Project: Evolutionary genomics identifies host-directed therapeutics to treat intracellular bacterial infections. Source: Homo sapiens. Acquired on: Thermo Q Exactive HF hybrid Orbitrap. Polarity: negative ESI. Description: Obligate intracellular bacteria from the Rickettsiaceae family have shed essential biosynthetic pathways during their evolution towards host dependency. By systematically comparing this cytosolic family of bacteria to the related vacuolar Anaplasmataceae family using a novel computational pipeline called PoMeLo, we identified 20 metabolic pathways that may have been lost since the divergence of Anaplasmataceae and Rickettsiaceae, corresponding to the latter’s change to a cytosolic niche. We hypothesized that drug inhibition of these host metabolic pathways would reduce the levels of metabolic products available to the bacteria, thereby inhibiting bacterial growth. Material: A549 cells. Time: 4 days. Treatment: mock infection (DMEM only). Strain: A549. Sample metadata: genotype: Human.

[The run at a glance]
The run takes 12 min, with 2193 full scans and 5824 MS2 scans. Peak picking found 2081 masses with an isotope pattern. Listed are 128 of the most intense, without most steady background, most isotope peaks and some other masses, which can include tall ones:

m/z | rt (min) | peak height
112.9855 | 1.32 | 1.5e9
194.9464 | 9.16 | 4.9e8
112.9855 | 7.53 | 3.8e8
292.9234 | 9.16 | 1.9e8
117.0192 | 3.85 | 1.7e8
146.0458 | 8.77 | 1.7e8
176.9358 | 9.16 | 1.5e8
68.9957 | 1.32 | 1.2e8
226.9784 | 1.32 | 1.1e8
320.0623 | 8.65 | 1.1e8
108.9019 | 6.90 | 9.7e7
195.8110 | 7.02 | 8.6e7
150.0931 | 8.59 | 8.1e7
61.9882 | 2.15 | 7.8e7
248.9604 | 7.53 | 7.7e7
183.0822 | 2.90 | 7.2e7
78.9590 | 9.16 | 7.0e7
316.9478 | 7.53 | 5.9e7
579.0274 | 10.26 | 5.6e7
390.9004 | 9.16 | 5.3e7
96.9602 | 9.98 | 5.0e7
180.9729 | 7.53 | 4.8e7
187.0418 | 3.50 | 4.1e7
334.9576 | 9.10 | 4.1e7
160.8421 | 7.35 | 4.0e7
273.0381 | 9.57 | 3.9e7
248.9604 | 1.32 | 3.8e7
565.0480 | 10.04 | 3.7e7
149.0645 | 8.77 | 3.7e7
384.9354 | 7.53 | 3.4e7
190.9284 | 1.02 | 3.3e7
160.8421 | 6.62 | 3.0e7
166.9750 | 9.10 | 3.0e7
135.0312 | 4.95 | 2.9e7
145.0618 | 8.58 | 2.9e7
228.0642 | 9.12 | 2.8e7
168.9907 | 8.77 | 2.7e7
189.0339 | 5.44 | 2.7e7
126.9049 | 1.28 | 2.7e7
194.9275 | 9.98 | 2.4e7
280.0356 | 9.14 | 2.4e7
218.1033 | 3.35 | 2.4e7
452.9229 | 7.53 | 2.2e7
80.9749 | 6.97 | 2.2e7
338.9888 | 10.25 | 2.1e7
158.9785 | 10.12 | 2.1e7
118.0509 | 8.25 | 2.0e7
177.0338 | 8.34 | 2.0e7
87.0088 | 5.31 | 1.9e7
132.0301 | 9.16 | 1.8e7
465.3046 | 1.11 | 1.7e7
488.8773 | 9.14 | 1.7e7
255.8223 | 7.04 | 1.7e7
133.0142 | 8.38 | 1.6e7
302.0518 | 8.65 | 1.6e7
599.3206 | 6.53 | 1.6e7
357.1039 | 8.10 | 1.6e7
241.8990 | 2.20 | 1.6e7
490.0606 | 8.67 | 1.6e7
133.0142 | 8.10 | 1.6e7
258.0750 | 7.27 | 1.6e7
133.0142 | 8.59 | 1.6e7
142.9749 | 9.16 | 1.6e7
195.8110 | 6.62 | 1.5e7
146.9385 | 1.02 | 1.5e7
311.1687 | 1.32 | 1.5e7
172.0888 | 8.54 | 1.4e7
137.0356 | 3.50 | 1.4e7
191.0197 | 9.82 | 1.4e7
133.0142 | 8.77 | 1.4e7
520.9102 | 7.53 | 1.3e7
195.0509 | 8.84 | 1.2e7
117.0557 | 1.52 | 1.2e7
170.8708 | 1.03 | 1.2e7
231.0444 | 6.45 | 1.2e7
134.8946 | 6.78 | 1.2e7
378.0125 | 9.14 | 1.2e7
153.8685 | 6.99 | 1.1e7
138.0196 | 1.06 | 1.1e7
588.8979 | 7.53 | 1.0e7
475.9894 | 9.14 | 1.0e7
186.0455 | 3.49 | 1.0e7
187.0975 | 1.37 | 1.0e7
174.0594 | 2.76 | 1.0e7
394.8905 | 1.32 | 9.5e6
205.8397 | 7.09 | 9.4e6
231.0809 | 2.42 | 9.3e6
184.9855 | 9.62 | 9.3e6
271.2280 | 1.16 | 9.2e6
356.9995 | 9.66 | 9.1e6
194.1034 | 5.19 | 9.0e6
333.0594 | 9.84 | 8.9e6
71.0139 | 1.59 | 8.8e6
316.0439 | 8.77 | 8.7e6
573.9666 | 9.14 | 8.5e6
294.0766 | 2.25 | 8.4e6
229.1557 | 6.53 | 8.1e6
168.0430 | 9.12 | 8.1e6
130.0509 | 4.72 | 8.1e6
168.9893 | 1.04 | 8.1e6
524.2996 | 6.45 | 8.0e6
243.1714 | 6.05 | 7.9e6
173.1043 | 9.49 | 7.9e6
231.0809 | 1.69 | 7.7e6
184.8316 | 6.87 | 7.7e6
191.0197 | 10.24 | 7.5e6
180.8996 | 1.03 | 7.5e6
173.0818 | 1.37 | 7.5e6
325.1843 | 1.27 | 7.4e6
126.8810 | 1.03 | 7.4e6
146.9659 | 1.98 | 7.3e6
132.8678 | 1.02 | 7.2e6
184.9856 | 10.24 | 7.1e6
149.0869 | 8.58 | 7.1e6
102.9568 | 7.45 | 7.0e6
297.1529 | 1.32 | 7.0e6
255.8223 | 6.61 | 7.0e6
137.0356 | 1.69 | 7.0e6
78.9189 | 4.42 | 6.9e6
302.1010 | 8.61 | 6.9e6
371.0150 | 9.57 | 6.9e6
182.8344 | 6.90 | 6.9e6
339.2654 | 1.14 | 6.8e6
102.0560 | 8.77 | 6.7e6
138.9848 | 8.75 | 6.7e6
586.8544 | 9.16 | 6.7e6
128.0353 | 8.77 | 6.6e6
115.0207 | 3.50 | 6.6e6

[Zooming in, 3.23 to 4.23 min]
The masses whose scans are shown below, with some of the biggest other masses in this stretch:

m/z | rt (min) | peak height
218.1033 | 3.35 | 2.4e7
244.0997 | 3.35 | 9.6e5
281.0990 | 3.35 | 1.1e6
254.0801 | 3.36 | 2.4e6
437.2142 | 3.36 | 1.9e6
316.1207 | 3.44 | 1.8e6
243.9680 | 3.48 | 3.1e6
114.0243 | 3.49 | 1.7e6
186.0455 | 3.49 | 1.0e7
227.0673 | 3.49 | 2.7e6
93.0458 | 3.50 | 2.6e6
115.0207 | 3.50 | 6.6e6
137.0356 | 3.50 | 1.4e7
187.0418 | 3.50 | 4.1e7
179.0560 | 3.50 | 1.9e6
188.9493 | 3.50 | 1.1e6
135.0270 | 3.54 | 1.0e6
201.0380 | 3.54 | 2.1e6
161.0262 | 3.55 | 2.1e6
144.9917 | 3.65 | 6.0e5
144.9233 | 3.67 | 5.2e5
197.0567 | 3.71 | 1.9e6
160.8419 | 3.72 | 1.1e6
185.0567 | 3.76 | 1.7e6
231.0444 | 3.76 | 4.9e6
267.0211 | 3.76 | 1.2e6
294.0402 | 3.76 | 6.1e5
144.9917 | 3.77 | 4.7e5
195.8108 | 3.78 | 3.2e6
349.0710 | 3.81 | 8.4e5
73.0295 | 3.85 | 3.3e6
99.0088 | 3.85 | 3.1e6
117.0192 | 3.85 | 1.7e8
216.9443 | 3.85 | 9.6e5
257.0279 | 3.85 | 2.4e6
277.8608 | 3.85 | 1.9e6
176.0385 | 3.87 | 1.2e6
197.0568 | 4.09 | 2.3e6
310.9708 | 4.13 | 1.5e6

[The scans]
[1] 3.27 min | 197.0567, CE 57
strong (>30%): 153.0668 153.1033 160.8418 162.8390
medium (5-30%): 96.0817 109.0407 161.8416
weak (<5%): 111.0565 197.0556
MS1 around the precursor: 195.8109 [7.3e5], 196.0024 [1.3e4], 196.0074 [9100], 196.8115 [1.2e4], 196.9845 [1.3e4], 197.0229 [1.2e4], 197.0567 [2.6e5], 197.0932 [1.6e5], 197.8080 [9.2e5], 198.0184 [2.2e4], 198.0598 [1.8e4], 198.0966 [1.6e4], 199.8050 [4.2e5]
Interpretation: Neutral losses: CO2 to 153.0668. Fragment formulas: 153.0668 C7H9N2O2-, 111.0565 C5H7N2O-, 109.0407 C5H5N2O-. Best ion formula, uncertain: C8H9N2O4-. Some main peaks are unassigned, so the spectrum may be mixed.

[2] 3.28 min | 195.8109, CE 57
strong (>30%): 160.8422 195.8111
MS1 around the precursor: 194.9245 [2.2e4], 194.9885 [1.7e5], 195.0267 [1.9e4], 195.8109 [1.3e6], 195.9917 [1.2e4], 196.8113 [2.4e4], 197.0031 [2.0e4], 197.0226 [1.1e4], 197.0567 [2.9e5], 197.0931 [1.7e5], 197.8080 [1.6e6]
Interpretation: Reads as inorganic or metal-containing ion.

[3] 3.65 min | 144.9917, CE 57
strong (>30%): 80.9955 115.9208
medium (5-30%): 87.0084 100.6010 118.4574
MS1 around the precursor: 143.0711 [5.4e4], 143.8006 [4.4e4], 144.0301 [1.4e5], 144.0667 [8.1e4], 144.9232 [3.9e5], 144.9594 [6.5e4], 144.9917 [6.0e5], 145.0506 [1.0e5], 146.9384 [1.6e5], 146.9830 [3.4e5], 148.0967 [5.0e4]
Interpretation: Best ion formula, uncertain: C3HF4O2-. This scan alone may not settle the call. Some main peaks are unassigned, so the spectrum may be mixed.

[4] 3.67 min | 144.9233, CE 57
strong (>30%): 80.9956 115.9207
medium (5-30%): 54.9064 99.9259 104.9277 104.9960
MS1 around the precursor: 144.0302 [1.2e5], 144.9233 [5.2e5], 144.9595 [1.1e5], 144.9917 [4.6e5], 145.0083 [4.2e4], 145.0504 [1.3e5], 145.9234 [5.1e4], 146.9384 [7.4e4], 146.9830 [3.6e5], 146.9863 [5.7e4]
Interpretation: Reads as inorganic or metal-containing ion. This scan alone may not settle the call. The spectrum may be mixed.

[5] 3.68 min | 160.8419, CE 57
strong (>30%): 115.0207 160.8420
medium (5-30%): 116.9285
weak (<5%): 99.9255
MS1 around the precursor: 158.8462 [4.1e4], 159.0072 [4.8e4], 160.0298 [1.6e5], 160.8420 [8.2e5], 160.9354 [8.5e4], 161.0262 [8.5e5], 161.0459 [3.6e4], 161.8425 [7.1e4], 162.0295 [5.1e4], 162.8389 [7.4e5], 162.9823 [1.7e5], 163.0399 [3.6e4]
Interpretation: Reads as inorganic or metal-containing ion. The spectrum may be mixed.

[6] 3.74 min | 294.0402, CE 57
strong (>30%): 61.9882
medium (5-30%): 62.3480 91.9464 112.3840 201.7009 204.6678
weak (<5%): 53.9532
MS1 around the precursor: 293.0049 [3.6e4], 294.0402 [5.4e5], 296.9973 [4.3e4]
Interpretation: Best ion formula, uncertain: C8H12N3O7S-. Class: Carboxylic acids and derivatives.

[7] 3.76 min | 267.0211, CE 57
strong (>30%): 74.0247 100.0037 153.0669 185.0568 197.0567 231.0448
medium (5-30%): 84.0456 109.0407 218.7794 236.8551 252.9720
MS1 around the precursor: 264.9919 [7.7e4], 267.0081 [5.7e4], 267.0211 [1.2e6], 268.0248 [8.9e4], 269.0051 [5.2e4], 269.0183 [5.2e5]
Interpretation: Neutral losses: HCl to 231.0448. [M+Cl]- of C8H12N2O4S; a weak lead is 2-[(3-acetyl-1,3-thiazolidine-4-carbonyl)amino]acetic acid, CC(=O)N1CSCC1C(=O)NCC(=O)O or something close to it. Class: Carboxylic acids and derivatives. Another ion of the same compound would help confirm this.

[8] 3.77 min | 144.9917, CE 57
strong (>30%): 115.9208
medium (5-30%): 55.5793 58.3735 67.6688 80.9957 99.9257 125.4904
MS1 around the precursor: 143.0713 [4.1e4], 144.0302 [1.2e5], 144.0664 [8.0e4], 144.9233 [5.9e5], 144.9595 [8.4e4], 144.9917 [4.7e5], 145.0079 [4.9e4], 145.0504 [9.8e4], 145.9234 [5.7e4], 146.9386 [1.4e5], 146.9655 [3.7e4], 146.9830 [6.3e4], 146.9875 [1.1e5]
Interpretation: Best ion formula, uncertain: C3HF4O2-. This scan alone may not settle the call. Some main peaks are unassigned, so the spectrum may be mixed. The spectrum may be mixed.

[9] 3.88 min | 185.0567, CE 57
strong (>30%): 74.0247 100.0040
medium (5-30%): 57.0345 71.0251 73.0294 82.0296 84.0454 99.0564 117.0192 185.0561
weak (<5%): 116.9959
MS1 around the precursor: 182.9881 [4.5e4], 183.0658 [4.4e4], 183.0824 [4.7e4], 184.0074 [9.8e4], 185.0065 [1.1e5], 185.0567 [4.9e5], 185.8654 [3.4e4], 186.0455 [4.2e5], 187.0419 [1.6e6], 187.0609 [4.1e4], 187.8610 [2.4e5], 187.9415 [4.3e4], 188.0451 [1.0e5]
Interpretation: Comes out with scan 7, which has this ion among its fragments, so it may be a piece broken off in the ion source. Going by this scan only: Assigned ions: 117.0192 C4H5O4-, 100.0040 C3H2NO3-, 84.0454 C4H6NO-, 74.0247 C2H4NO2-. The ion is C7H9N2O4-. Class: Carboxylic acids and derivatives. May be an in-source fragment.

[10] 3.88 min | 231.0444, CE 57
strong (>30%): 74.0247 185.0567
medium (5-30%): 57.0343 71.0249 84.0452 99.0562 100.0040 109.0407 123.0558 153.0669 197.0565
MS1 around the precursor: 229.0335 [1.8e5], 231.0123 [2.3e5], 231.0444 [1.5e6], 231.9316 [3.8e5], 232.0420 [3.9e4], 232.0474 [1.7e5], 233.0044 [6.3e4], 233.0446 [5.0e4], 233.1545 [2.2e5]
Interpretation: Elutes with scan 7, and the two masses fit one molecule, C8H12N2O4S, as [M+Cl]- there and [M-H]- here. The ion is then C8H11N2O4S-.

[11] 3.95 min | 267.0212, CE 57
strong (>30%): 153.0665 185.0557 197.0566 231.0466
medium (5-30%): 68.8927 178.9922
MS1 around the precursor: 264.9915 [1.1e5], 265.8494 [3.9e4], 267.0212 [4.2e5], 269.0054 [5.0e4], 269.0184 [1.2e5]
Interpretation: [M+Cl]- of C8H12N2O4S; a weak lead is 2-[(3-acetyl-1,3-thiazolidine-4-carbonyl)amino]acetic acid, CC(=O)N1CSCC1C(=O)NCC(=O)O or something close to it. Class: Carboxylic acids and derivatives. Another ion of the same compound would help confirm this.

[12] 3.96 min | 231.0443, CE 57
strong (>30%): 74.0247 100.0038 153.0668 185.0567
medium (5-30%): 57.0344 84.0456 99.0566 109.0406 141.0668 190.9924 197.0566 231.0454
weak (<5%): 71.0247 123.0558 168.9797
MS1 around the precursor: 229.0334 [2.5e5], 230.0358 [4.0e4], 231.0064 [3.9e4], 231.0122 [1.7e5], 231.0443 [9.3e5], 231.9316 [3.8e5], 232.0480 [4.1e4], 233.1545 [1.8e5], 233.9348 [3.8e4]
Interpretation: Appears at about the same time as scan 7, and the two masses fit one molecule, C8H12N2O4S, as [M+Cl]- there and [M-H]- here. That would make the ion C8H11N2O4S-.

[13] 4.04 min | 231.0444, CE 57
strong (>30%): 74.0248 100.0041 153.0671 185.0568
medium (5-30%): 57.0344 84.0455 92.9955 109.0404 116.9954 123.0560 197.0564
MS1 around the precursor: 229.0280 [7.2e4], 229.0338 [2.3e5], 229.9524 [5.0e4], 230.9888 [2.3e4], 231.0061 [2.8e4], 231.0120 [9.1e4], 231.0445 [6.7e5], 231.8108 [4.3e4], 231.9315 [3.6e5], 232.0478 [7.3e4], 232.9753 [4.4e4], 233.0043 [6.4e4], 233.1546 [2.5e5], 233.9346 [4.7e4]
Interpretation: This mass peaks at the same time as that of scan 7, and the two masses fit one molecule, C8H12N2O4S, as [M+Cl]- there and [M-H]- here. That would make the ion C8H11N2O4S-.
Ranked candidates for C8H12N2O4S [M-H]-:
  2-[(3-acetyl-1,3-thiazolidine-4-carbonyl)amino]acetic acid, CC(=O)N1CSCC1C(=O)NCC(=O)O: 0.47
  other: 0.53

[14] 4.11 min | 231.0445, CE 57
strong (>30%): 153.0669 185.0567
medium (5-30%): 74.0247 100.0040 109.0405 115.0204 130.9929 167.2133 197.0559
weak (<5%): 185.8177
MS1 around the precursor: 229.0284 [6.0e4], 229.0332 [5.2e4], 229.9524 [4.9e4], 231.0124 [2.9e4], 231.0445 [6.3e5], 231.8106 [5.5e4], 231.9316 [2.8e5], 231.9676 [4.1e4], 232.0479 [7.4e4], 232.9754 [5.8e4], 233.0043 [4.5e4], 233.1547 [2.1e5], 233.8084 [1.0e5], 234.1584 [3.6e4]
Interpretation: This mass peaks at the same time as that of scan 7, and the two masses fit one molecule, C8H12N2O4S, as [M+Cl]- there and [M-H]- here. The ion is then C8H11N2O4S-.

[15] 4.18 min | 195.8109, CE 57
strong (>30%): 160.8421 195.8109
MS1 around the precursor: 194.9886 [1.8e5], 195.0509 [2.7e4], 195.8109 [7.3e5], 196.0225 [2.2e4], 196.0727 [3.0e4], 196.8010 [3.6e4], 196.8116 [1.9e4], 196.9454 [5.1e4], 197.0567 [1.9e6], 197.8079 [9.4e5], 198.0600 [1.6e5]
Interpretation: Reads as inorganic or metal-containing ion. This scan alone may not settle the call.

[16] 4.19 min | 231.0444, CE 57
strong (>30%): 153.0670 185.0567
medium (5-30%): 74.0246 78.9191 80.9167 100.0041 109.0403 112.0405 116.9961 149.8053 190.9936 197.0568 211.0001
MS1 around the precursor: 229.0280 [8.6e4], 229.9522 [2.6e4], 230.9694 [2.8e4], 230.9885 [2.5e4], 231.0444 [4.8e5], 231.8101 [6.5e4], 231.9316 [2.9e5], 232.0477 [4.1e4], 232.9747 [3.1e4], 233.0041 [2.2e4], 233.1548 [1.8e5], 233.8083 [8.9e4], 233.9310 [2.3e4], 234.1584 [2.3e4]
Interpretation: This mass peaks at the same time as that of scan 7, and together they fit one molecule, C8H12N2O4S, as [M+Cl]- there and [M-H]- here. The ion is then C8H11N2O4S-.

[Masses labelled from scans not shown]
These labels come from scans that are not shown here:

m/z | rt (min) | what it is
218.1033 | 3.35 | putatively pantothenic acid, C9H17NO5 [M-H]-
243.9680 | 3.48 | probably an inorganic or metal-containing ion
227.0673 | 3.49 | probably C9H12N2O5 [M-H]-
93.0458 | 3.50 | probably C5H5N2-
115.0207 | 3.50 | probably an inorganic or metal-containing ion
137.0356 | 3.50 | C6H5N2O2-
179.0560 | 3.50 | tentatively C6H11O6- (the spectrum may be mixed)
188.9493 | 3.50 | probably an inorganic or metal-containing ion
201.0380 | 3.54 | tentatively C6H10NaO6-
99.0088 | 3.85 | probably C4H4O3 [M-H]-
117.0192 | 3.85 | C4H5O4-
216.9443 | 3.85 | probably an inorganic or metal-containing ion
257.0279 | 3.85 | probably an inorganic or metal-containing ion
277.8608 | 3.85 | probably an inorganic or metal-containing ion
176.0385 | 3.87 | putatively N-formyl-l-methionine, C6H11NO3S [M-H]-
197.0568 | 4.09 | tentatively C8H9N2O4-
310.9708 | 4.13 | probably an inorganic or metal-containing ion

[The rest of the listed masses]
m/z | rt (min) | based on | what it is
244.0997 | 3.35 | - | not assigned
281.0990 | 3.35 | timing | probably [M+NO3]- of the molecule that gives 218.1033 (putatively pantothenic acid)
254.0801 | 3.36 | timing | probably [M+Cl]- of the molecule that gives 218.1033 (putatively pantothenic acid)
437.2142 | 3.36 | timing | probably [2M-H]- of the molecule that gives 218.1033 (putatively pantothenic acid)
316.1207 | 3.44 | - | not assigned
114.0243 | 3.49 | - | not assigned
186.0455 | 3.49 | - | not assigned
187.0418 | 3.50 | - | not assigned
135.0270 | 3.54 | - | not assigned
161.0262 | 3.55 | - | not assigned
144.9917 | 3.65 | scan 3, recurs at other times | tentatively C3HF4O2- (the spectrum may be mixed) (perhaps background, or a peak's tail)
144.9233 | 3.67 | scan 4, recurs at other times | probably an inorganic or metal-containing ion (perhaps background, or a peak's tail)
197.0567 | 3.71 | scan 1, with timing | C8H9N2O4-, probably an in-source fragment of the molecule that gives 267.0211 (C8H12N2O4S)
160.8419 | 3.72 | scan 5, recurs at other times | probably an inorganic or metal-containing ion (perhaps background, or a peak's tail)
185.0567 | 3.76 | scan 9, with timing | C7H9N2O4-, probably an in-source fragment of the molecule that gives 267.0211 (C8H12N2O4S)
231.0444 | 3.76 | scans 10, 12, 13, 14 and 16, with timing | probably [M-H]- of the molecule that gives 267.0211 (C8H12N2O4S)
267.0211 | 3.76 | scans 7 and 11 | tentatively 2-[(3-acetyl-1,3-thiazolidine-4-carbonyl)amino]acetic acid or an isomer, C8H12N2O4S [M+Cl]-
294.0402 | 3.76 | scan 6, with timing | probably [M+NO3]- of the molecule that gives 267.0211 (C8H12N2O4S)
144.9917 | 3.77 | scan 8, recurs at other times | tentatively C3HF4O2- (the spectrum may be mixed) (perhaps background, or a peak's tail)
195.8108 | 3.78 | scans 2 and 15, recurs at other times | probably an inorganic or metal-containing ion (perhaps background, or a peak's tail)
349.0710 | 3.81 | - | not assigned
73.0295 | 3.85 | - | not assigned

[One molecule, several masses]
- At 3.35 min, 4 masses probably come from one molecule, putatively pantothenic acid (C9H17NO5): 218.1033 [M-H]-, 254.0801 [M+Cl]-, 281.0990 [M+NO3]- and 437.2142 [2M-H]-.
- At 3.76 min, 5 masses probably come from one molecule, tentatively 2-[(3-acetyl-1,3-thiazolidine-4-carbonyl)amino]acetic acid or an isomer (C8H12N2O4S): 267.0211 [M+Cl]-, 231.0444 [M-H]-, 294.0402 [M+NO3]-, 185.0567 fragment and 197.0567 fragment.